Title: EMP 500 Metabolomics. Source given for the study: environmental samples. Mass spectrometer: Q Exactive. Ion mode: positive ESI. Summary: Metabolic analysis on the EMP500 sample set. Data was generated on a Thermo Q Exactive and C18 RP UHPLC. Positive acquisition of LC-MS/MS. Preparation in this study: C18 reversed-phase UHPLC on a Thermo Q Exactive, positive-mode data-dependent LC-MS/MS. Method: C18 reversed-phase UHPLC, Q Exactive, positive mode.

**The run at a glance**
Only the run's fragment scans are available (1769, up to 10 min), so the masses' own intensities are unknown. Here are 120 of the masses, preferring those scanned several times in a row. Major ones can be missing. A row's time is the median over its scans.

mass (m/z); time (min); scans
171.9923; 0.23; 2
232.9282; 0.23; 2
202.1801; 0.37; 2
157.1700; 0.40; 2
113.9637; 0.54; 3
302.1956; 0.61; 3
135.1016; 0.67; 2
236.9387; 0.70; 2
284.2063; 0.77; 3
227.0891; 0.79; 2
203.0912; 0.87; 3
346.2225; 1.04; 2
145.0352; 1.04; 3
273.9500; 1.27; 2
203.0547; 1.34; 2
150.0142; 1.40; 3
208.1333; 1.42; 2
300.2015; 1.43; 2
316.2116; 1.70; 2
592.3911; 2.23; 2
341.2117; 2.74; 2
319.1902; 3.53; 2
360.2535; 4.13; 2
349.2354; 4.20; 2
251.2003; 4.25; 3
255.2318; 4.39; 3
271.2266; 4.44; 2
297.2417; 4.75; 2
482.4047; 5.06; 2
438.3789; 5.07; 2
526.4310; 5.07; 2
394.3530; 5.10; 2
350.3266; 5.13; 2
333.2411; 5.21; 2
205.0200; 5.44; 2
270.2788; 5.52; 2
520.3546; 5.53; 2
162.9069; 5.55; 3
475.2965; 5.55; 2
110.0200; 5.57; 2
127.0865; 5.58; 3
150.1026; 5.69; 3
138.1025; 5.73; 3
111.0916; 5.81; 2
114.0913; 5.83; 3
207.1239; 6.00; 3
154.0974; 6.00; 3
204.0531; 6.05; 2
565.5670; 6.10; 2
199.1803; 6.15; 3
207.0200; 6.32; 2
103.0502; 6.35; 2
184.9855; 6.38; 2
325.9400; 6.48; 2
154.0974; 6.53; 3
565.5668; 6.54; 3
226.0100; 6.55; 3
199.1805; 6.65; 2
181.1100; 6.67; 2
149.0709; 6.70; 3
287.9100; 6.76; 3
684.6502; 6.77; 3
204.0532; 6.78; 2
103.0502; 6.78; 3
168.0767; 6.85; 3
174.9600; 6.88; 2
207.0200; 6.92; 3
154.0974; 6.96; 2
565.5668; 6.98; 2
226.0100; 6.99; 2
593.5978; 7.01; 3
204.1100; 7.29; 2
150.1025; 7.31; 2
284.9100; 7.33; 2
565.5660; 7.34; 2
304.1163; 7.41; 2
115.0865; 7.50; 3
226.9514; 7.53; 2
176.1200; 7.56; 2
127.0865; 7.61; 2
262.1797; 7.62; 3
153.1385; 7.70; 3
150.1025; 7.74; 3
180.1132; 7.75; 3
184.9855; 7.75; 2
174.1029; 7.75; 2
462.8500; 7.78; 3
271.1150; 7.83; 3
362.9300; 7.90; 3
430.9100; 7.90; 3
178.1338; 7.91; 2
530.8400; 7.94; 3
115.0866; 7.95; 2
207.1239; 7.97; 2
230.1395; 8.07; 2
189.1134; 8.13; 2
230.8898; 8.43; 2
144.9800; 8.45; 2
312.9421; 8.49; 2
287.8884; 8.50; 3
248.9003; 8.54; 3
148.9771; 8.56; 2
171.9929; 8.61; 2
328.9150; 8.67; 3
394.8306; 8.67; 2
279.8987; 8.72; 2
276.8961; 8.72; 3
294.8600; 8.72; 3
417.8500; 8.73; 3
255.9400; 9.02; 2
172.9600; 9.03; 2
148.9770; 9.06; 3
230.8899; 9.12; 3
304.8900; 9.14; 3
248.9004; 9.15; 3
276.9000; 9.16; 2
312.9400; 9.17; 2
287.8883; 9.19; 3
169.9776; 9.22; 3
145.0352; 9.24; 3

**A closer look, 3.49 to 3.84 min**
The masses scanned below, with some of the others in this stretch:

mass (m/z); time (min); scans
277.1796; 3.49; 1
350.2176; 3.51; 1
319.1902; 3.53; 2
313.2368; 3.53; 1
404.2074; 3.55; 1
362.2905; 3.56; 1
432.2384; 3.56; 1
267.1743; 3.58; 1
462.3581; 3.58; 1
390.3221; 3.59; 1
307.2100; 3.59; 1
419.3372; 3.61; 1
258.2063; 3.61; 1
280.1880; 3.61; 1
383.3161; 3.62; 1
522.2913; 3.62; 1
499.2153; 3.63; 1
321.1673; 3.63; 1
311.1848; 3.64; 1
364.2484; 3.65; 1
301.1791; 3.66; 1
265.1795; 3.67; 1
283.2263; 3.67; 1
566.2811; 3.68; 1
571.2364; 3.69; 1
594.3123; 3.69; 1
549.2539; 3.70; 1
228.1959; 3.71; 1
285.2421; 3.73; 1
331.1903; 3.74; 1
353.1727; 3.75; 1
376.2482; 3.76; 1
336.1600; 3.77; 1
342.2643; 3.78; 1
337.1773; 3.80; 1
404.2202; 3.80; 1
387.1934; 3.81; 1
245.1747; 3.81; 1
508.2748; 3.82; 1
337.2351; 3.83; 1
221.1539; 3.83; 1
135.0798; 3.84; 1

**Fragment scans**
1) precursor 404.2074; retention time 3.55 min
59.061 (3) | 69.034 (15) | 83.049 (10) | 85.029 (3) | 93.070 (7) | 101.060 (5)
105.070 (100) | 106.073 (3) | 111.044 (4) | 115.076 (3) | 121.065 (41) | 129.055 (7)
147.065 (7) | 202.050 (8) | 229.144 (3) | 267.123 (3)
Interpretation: Ion C22H30NO6+, likely [M+NH4]+ of C22H26O6; structure open. Estimated probability 0.96.
Ranked candidates for C22H26O6 [M+NH4]+: Cc1ccc(C2OC3COC(c4ccc(C)cc4)OC3C(C(O)CO)O2)cc1 (0.47); Cc1ccc(C2OCC(C(O)C(O)C3COC(c4ccc(C)cc4)O3)O2)cc1 (0.09); Cc1ccccc1C1OC2COC(c3ccccc3C)OC2C(C(O)CO)O1 (0.04); Cc1ccc(C2OCC(C3OC(c4ccc(C)cc4)OC3C(O)CO)O2)cc1 (0.03); not listed (0.37)
Peak formulas, by exact mass: 202.050: C11H8NO3+; 147.065: C6H11O4+; 129.055: C6H9O3+; 121.065: C8H9O+; 105.070: C8H9+; 101.060: C5H9O2+; 93.070: C7H9+; 83.049: C5H7O+; 69.034: C4H5O+

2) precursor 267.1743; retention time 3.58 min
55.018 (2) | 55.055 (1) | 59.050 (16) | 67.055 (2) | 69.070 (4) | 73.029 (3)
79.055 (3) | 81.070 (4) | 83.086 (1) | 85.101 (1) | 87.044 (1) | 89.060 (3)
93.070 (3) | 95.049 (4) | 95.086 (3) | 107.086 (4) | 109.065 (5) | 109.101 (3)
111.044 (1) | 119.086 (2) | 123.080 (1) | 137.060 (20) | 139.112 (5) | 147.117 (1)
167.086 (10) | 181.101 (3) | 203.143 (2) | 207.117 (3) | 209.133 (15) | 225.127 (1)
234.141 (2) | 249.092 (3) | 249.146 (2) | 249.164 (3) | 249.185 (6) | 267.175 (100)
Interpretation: Composition C19H23O+; not identified further. Estimated probability 0.96.
Peak formulas, by exact mass: 267.175: C19H23O+ precursor; 249.164: C19H21+ loss of H2O; 234.141: C18H18+•; 225.127: C16H17O+ loss of C3H6; 209.133: C16H17+ loss of C3H6O; 207.117: C16H15+ loss of C3H8O; 203.143: C14H19O+ loss of C5H4; 181.101: C14H13+ loss of C5H10O; 167.086: C13H11+ loss of C6H12O; 147.117: C11H15+ loss of C8H8O; 139.112: C9H15O+ loss of C10H8; 123.080: C8H11O+ loss of C11H12; 119.086: C9H11+ loss of C10H12O; 109.101: C8H13+ loss of C11H10O; 109.065: C7H9O+ loss of C12H14; 107.086: C8H11+ loss of C11H12O; 95.086: C7H11+ loss of C12H12O; 95.049: C6H7O+ loss of C13H16; 93.070: C7H9+ loss of C12H14O; 85.101: C6H13+ loss of C13H10O; 83.086: C6H11+ loss of C13H12O; 81.070: C6H9+ loss of C13H14O; 79.055: C6H7+ loss of C13H16O; 69.070: C5H9+ loss of C14H14O; 67.055: C5H7+; 59.050: C3H7O+; 55.055: C4H7+; 55.018: C3H3O+

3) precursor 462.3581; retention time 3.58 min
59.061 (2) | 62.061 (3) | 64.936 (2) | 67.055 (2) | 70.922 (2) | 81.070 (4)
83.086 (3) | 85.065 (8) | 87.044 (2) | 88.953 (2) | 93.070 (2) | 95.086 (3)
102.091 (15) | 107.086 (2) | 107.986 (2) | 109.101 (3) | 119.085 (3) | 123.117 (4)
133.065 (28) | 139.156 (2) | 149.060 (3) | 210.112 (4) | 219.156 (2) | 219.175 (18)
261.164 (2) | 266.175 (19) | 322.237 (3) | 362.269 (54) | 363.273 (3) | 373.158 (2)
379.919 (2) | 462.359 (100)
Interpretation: Ion C28H48NO4+, likely [M+H]+ of C28H47NO4; structure open. Estimated probability 0.95.
Ranked candidates for C28H47NO4 [M+H]+: CC(C)(C)c1cc(CCC(=O)OCCN2C(C)(C)CC(O)CC2(C)C)cc(C(C)(C)C)c1O (in silico) (0.18); CC(C)(C)c1cc(CCC(=O)OC2CC(C)(C)N(CCO)C(C)(C)C2)cc(C(C)(C)C)c1O (0.06); CCCCc1cc(CCC(=O)OCCN2C(C)(C)CC(O)CC2(C)C)cc(CCCC)c1O (0.05); not listed (0.71)
Peak formulas, by exact mass: 462.359: C28H48NO4+ precursor; 362.269: C22H36NO3+ loss of C6H12O; 322.237: C19H32NO3+ loss of C9H16O; 266.175: C15H24NO3+ loss of C13H24O; 219.175: C15H23O+; 210.112: C11H16NO3+; 149.060: C9H9O2+; 133.065: C9H9O+; 123.117: C9H15+; 119.085: C9H11+; 109.101: C8H13+; 102.091: C5H12NO+; 95.086: C7H11+; 93.070: C7H9+; 85.065: C5H9O+; 83.086: C6H11+; 81.070: C6H9+; 62.061: C2H8NO+

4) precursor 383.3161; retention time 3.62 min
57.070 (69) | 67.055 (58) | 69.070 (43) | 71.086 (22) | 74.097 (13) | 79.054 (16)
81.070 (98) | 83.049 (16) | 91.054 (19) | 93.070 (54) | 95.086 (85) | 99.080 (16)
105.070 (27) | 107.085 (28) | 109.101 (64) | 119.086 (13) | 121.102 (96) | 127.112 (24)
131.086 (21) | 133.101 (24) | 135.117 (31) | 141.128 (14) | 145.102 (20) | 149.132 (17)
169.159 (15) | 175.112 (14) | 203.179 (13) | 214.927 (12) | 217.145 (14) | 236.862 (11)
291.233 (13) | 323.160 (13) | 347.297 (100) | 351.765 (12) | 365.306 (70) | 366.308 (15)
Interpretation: Composition C23H43O4+; not identified further. Estimated probability 0.99.
Peak formulas, by exact mass: 365.306: C23H41O3+ loss of H2O; 347.297: C23H39O2+ loss of 2 H2O; 217.145: C11H21O4+ loss of C12H22; 203.179: C15H23+; 175.112: C12H15O+; 169.159: C11H21O+; 149.132: C11H17+; 145.102: C11H13+; 141.128: C9H17O+; 135.117: C10H15+; 133.101: C10H13+; 131.086: C10H11+; 127.112: C8H15O+; 121.102: C9H13+; 119.086: C9H11+; 109.101: C8H13+; 107.085: C8H11+; 105.070: C8H9+; 99.080: C6H11O+; 95.086: C7H11+; 93.070: C7H9+; 91.054: C7H7+; 83.049: C5H7O+; 81.070: C6H9+; 79.054: C6H7+; 71.086: C5H11+; 69.070: C5H9+; 67.055: C5H7+; 57.070: C4H9+

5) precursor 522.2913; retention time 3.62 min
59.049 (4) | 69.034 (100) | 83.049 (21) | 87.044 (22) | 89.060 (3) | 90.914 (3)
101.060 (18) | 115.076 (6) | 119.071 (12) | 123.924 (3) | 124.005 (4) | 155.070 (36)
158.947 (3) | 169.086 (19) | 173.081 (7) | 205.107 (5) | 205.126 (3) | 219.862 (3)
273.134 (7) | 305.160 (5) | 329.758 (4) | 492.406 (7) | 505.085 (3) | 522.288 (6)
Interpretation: Ion C24H44NO11+, likely [M+NH4]+ of C24H40O11; structure open. Estimated probability 0.93. Class: Carboxylic acids and derivatives.
Peak formulas, by exact mass: 522.288: C24H44NO11+ precursor; 305.160: C14H25O7+; 273.134: C13H21O6+; 205.107: C9H17O5+; 173.081: C8H13O4+; 169.086: C9H13O3+; 155.070: C8H11O3+; 119.071: C5H11O3+; 115.076: C6H11O2+; 101.060: C5H9O2+; 87.044: C4H7O2+; 83.049: C5H7O+; 69.034: C4H5O+

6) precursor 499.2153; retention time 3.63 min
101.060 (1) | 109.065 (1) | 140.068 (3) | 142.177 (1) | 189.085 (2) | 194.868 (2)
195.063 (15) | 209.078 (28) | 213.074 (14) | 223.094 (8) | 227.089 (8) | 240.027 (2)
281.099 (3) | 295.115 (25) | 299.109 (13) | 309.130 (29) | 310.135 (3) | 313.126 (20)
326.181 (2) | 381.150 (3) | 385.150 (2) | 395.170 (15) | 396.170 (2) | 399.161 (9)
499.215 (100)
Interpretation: Ion C22H36NaO11+, likely [M+Na]+ of C22H36O11; structure open. Estimated probability 0.99.
Peak formulas, by exact mass: 499.215: C22H36NaO11+ precursor; 399.161: C17H28NaO9+ loss of C5H8O2; 385.150: C18H25O9+; 381.150: C17H26NaO8+ loss of C5H10O3; 313.126: C13H22NaO7+ loss of C9H14O4; 309.130: C14H22NaO6+ loss of C8H14O5; 299.109: C12H20NaO7+; 295.115: C13H20NaO6+; 281.099: C12H18NaO6+; 227.089: C9H16NaO5+; 223.094: C10H16NaO4+; 213.074: C8H14NaO5+; 209.078: C9H14NaO4+; 195.063: C8H12NaO4+; 109.065: C7H9O+; 101.060: C5H9O2+

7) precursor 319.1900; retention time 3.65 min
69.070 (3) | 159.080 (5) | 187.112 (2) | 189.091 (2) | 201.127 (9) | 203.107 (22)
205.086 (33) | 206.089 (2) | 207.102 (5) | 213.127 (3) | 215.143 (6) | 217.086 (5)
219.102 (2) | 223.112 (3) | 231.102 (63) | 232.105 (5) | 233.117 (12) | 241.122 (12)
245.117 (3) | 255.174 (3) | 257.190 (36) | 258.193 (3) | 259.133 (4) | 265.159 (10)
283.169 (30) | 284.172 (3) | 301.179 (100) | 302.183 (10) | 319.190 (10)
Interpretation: Composition C19H27O4+; not identified further. Estimated probability 1.00.
Peak formulas, by exact mass: 319.190: C19H27O4+ precursor; 301.179: C19H25O3+ loss of H2O; 283.169: C19H23O2+ loss of 2 H2O; 265.159: C19H21O+ loss of 3 H2O; 257.190: C18H25O+ loss of CH2O3; 241.122: C16H17O2+; 233.117: C14H17O3+ loss of C5H10O; 231.102: C14H15O3+ loss of C5H12O; 217.086: C13H13O3+ loss of C6H14O; 215.143: C15H19O+ loss of C4H8O3; 207.102: C12H15O3+ loss of C7H12O; 205.086: C12H13O3+ loss of C7H14O; 203.107: C13H15O2+ loss of C6H12O2; 201.127: C14H17O+ loss of C5H10O3; 159.080: C11H11O+ loss of C8H16O3

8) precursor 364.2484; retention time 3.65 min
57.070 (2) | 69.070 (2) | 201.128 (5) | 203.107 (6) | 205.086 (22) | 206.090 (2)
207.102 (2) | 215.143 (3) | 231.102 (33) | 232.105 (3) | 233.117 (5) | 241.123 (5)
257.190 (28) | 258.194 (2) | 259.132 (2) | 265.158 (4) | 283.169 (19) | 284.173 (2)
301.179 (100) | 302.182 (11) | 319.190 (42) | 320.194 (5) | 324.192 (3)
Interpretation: Ion C21H34NO4+, likely [M+NH4]+ of C21H30O4; structure open. Estimated probability 0.97.
Peak formulas, by exact mass: 319.190: C19H27O4+ loss of C2H7N; 301.179: C19H25O3+; 283.169: C19H23O2+; 265.158: C19H21O+; 257.190: C18H25O+ loss of C3H9NO3; 233.117: C14H17O3+ loss of C7H17NO; 205.086: C12H13O3+ loss of C9H21NO; 203.107: C13H15O2+ loss of C8H19NO2; 201.128: C14H17O+ loss of C7H17NO3

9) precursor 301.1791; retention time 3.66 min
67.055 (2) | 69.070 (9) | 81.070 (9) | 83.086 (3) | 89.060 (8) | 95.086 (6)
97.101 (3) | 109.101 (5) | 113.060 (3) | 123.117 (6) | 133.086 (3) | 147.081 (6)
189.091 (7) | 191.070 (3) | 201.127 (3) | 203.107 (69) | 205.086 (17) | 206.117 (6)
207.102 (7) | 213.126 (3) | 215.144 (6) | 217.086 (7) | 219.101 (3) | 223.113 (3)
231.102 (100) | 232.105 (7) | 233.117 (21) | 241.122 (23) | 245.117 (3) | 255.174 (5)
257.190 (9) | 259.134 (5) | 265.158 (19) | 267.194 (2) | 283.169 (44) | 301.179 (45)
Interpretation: Composition C19H25O3+; not identified further. Estimated probability 1.00.
Peak formulas, by exact mass: 301.179: C19H25O3+ precursor; 283.169: C19H23O2+ loss of H2O; 265.158: C19H21O+ loss of 2 H2O; 259.134: C16H19O3+ loss of C3H6; 257.190: C18H25O+ loss of CO2; 255.174: C18H23O+ loss of CH2O2; 241.122: C16H17O2+ loss of C3H8O; 233.117: C14H17O3+ loss of C5H8; 231.102: C14H15O3+ loss of C5H10; 217.086: C13H13O3+ loss of C6H12; 215.144: C15H19O+ loss of C4H6O2; 207.102: C12H15O3+ loss of C7H10; 205.086: C12H13O3+ loss of C7H12; 203.107: C13H15O2+ loss of C6H10O; 189.091: C12H13O2+ loss of C7H12O; 147.081: C10H11O+ loss of C9H14O2; 123.117: C9H15+ loss of C10H10O3; 109.101: C8H13+ loss of C11H12O3; 95.086: C7H11+; 81.070: C6H9+; 69.070: C5H9+

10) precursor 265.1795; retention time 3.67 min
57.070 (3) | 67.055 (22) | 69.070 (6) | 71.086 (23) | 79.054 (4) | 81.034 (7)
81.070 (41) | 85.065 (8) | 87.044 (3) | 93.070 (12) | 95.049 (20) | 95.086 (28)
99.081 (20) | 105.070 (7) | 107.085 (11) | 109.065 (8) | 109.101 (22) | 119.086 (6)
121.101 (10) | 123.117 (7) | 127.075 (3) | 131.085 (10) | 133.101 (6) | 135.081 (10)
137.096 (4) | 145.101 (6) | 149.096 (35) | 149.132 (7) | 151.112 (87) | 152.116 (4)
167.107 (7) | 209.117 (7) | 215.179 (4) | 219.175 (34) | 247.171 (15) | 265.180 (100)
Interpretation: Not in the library, but it fragments like FA 18:3;O offset by -30.0470 = -C2H6. 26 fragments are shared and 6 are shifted. Likely C16H24O3, observed as [M+H]+. Treat the relationship as a lead only.
Peak formulas, by exact mass: 265.180: C16H25O3+ precursor; 247.171: C16H23O2+ loss of H2O; 219.175: C15H23O+ loss of CH2O2; 151.112: C10H15O+ loss of C6H10O2; 149.132: C11H17+ loss of C5H8O3; 149.096: C10H13O+ loss of C6H12O2; 145.101: C11H13+ loss of C5H12O3; 135.081: C9H11O+ loss of C7H14O2; 133.101: C10H13+ loss of C6H12O3; 131.085: C10H11+ loss of C6H14O3; 123.117: C9H15+ loss of C7H10O3; 121.101: C9H13+ loss of C7H12O3; 119.086: C9H11+ loss of C7H14O3; 109.101: C8H13+ loss of C8H12O3; 109.065: C7H9O+ loss of C9H16O2; 107.085: C8H11+ loss of C8H14O3; 105.070: C8H9+ loss of C8H16O3; 99.081: C6H11O+ loss of C10H14O2; 95.086: C7H11+ loss of C9H14O3; 95.049: C6H7O+ loss of C10H18O2; 93.070: C7H9+ loss of C9H16O3; 81.070: C6H9+ loss of C10H16O3; 81.034: C5H5O+ loss of C11H20O2; 79.054: C6H7+ loss of C10H18O3; 71.086: C5H11+ loss of C11H14O3; 69.070: C5H9+ loss of C11H16O3; 67.055: C5H7+ loss of C11H18O3; 57.070: C4H9+

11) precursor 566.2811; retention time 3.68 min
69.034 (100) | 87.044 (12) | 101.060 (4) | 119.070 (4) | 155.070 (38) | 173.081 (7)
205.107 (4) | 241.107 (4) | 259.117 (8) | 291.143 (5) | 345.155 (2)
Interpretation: Ion C25H44NO13+, likely [M+NH4]+ of C25H40O13; structure open. Estimated probability 0.99. Class: Carboxylic acids and derivatives.
Ranked candidates for C25H40O13 [M+NH4]+: COC(=O)CC(C)OC(=O)CC(C)OC(=O)CC(C)OC(=O)CC(C)OC(=O)CC(C)OC(=O)CC(C)O (in silico) (0.20); not listed (0.80)
Peak formulas, by exact mass: 291.143: C13H23O7+; 259.117: C12H19O6+; 173.081: C8H13O4+; 155.070: C8H11O3+; 101.060: C5H9O2+; 87.044: C4H7O2+; 69.034: C4H5O+

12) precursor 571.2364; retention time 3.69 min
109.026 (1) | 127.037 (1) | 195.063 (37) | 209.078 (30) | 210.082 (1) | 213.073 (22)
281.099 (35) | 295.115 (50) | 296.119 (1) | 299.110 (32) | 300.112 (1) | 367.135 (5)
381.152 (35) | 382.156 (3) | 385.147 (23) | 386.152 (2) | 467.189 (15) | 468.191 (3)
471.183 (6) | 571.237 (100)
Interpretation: Comes out with scan 11, and together they fit one molecule, C25H40O13, as [M+NH4]+ there and [M+Na]+ here. The ion is then C25H40NaO13+.
Ranked candidates for C25H40O13 [M+Na]+: COC(=O)CC(C)OC(=O)CC(C)OC(=O)CC(C)OC(=O)CC(C)OC(=O)CC(C)OC(=O)CC(C)O (in silico) (0.18); CCC(O)C(=O)OC(CC)C(=O)OC(CC)C(=O)OC(CC)C(=O)OC(CC)C(=O)OC(CC)C(=O)OC (0.04); not listed (0.78)
Peak formulas, by exact mass: 571.237: C25H40NaO13+ precursor; 471.183: C20H32NaO11+ loss of C5H8O2; 385.147: C16H26NaO9+ loss of C9H14O4; 381.152: C17H26NaO8+ loss of C8H14O5; 367.135: C16H24NaO8+; 299.110: C12H20NaO7+; 295.115: C13H20NaO6+; 281.099: C12H18NaO6+; 213.073: C8H14NaO5+; 209.078: C9H14NaO4+; 195.063: C8H12NaO4+

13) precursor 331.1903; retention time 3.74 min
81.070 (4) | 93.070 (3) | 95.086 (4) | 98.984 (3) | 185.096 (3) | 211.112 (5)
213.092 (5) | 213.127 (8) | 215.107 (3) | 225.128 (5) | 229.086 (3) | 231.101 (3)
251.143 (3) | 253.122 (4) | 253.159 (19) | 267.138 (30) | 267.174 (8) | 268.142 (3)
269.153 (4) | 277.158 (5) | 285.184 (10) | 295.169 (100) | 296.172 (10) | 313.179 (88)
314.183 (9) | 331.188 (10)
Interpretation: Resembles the [M+H]+ spectrum of delta-Undecalactone (CCCCCCC1CCCC(=O)O1, m/z 185.1536); the precursor differs by +C9H6O2. (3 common, 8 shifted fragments) Likely C20H26O4, observed as [M+H]+. Treat the relationship as a lead only.
Peak formulas, by exact mass: 331.188: C20H27O4+ precursor; 313.179: C20H25O3+ loss of H2O; 295.169: C20H23O2+ loss of 2 H2O; 285.184: C19H25O2+ loss of CH2O2; 269.153: C18H21O2+ loss of C2H6O2; 267.138: C18H19O2+; 253.122: C17H17O2+; 95.086: C7H11+; 93.070: C7H9+

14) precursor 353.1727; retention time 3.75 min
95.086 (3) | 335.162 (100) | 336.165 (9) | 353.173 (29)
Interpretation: Appears at about the same time as scan 13, and together they fit one molecule, C20H26O4, as [M+H]+ there and [M+Na]+ here. So this ion is probably C20H26NaO4+.
Peak formulas, by exact mass: 353.173: C20H26NaO4+ precursor; 335.162: C20H24NaO3+ loss of H2O

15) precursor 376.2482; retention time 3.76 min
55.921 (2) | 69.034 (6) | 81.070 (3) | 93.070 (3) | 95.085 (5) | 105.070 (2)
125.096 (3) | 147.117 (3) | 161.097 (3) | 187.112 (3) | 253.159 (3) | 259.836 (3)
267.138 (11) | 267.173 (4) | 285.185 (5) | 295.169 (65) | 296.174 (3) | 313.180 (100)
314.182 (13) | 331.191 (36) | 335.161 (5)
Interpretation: Ion C22H34NO4+, likely [M+NH4]+ of C22H30O4; structure open. Estimated probability 0.91.
Peak formulas, by exact mass: 331.191: C20H27O4+ loss of C2H7N; 313.180: C20H25O3+; 295.169: C20H23O2+; 285.185: C19H25O2+ loss of C3H9NO2; 95.085: C7H11+; 69.034: C4H5O+

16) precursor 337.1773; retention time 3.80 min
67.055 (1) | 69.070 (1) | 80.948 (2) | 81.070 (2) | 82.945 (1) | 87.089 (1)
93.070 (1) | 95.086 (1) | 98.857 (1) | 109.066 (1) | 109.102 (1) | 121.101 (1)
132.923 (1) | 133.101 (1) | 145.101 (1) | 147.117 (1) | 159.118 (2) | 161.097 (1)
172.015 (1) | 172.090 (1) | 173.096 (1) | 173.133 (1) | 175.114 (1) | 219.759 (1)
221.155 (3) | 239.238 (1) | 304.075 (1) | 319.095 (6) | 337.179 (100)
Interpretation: Tentative composition C20H26NaO3+.

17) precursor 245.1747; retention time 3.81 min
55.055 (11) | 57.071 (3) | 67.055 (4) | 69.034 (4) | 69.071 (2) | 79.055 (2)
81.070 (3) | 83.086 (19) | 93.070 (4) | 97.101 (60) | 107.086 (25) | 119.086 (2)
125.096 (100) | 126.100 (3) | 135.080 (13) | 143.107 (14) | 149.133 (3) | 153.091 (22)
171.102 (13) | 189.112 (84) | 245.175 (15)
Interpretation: Ion C13H25O4+, likely [M+H]+ of C13H24O4; structure open. Estimated probability 0.99.
Ranked candidates for C13H24O4 [M+H]+: 9-butoxy-9-oxononanoic acid, CCCCOC(=O)CCCCCCCC(=O)O (in silico) (0.16); not listed (0.84)
Peak formulas, by exact mass: 245.175: C13H25O4+ precursor; 189.112: C9H17O4+ loss of C4H8; 171.102: C9H15O3+ loss of C4H10O; 143.107: C8H15O2+ loss of C5H10O2; 125.096: C8H13O+ loss of C5H12O3; 107.086: C8H11+; 97.101: C7H13+ loss of C6H12O4; 83.086: C6H11+ loss of C7H14O4; 67.055: C5H7+ loss of C8H18O4; 55.055: C4H7+ loss of C9H18O4

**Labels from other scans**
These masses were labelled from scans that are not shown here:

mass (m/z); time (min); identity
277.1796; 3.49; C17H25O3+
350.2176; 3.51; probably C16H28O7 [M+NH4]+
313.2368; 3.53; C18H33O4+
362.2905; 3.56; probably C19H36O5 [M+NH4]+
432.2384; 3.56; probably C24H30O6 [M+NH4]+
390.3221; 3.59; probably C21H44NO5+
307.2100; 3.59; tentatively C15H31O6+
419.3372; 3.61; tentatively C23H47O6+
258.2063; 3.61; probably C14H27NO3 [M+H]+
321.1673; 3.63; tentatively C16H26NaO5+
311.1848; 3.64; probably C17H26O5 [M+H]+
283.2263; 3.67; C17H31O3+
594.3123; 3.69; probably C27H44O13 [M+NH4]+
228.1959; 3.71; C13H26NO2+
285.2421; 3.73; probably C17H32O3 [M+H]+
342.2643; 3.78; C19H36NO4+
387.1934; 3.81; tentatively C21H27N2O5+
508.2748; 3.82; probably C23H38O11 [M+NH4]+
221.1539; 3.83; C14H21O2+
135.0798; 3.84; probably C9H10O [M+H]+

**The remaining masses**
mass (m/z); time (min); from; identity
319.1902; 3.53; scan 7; C19H27O4+
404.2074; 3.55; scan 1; probably C22H26O6 [M+NH4]+
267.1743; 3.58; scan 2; C19H23O+
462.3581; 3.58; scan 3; probably C28H47NO4 [M+H]+
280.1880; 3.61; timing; probably [M+Na]+ of the molecule that gives 258.2063 (C14H27NO3)
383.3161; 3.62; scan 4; C23H43O4+
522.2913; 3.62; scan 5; probably C24H40O11 [M+NH4]+
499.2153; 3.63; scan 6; probably C22H36O11 [M+Na]+
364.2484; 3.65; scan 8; probably C21H30O4 [M+NH4]+
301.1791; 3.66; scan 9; C19H25O3+
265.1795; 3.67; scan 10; probably C16H24O3 [M+H]+
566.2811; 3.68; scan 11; probably C25H40O13 [M+NH4]+
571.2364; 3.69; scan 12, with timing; probably [M+Na]+ of the molecule that gives 566.2811 (C25H40O13)
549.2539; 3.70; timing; probably [M+H]+ of the molecule that gives 566.2811 (C25H40O13)
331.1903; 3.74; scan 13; probably C20H26O4 [M+H]+
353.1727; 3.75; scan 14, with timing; probably [M+Na]+ of the molecule that gives 331.1903 (C20H26O4)
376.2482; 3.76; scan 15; probably C22H30O4 [M+NH4]+
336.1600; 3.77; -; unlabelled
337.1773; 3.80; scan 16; tentatively C20H26NaO3+
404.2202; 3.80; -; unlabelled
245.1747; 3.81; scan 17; probably C13H24O4 [M+H]+
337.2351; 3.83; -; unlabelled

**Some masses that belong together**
- At 3.61 min, 2 masses probably come from one molecule, C14H27NO3: 258.2063 [M+H]+ and 280.1880 [M+Na]+.
- At 3.68 min, 3 masses probably come from one molecule, C25H40O13: 566.2811 [M+NH4]+, 549.2539 [M+H]+ and 571.2364 [M+Na]+.
- At 3.74 min, 2 masses probably come from one molecule, C20H26O4: 331.1903 [M+H]+ and 353.1727 [M+Na]+.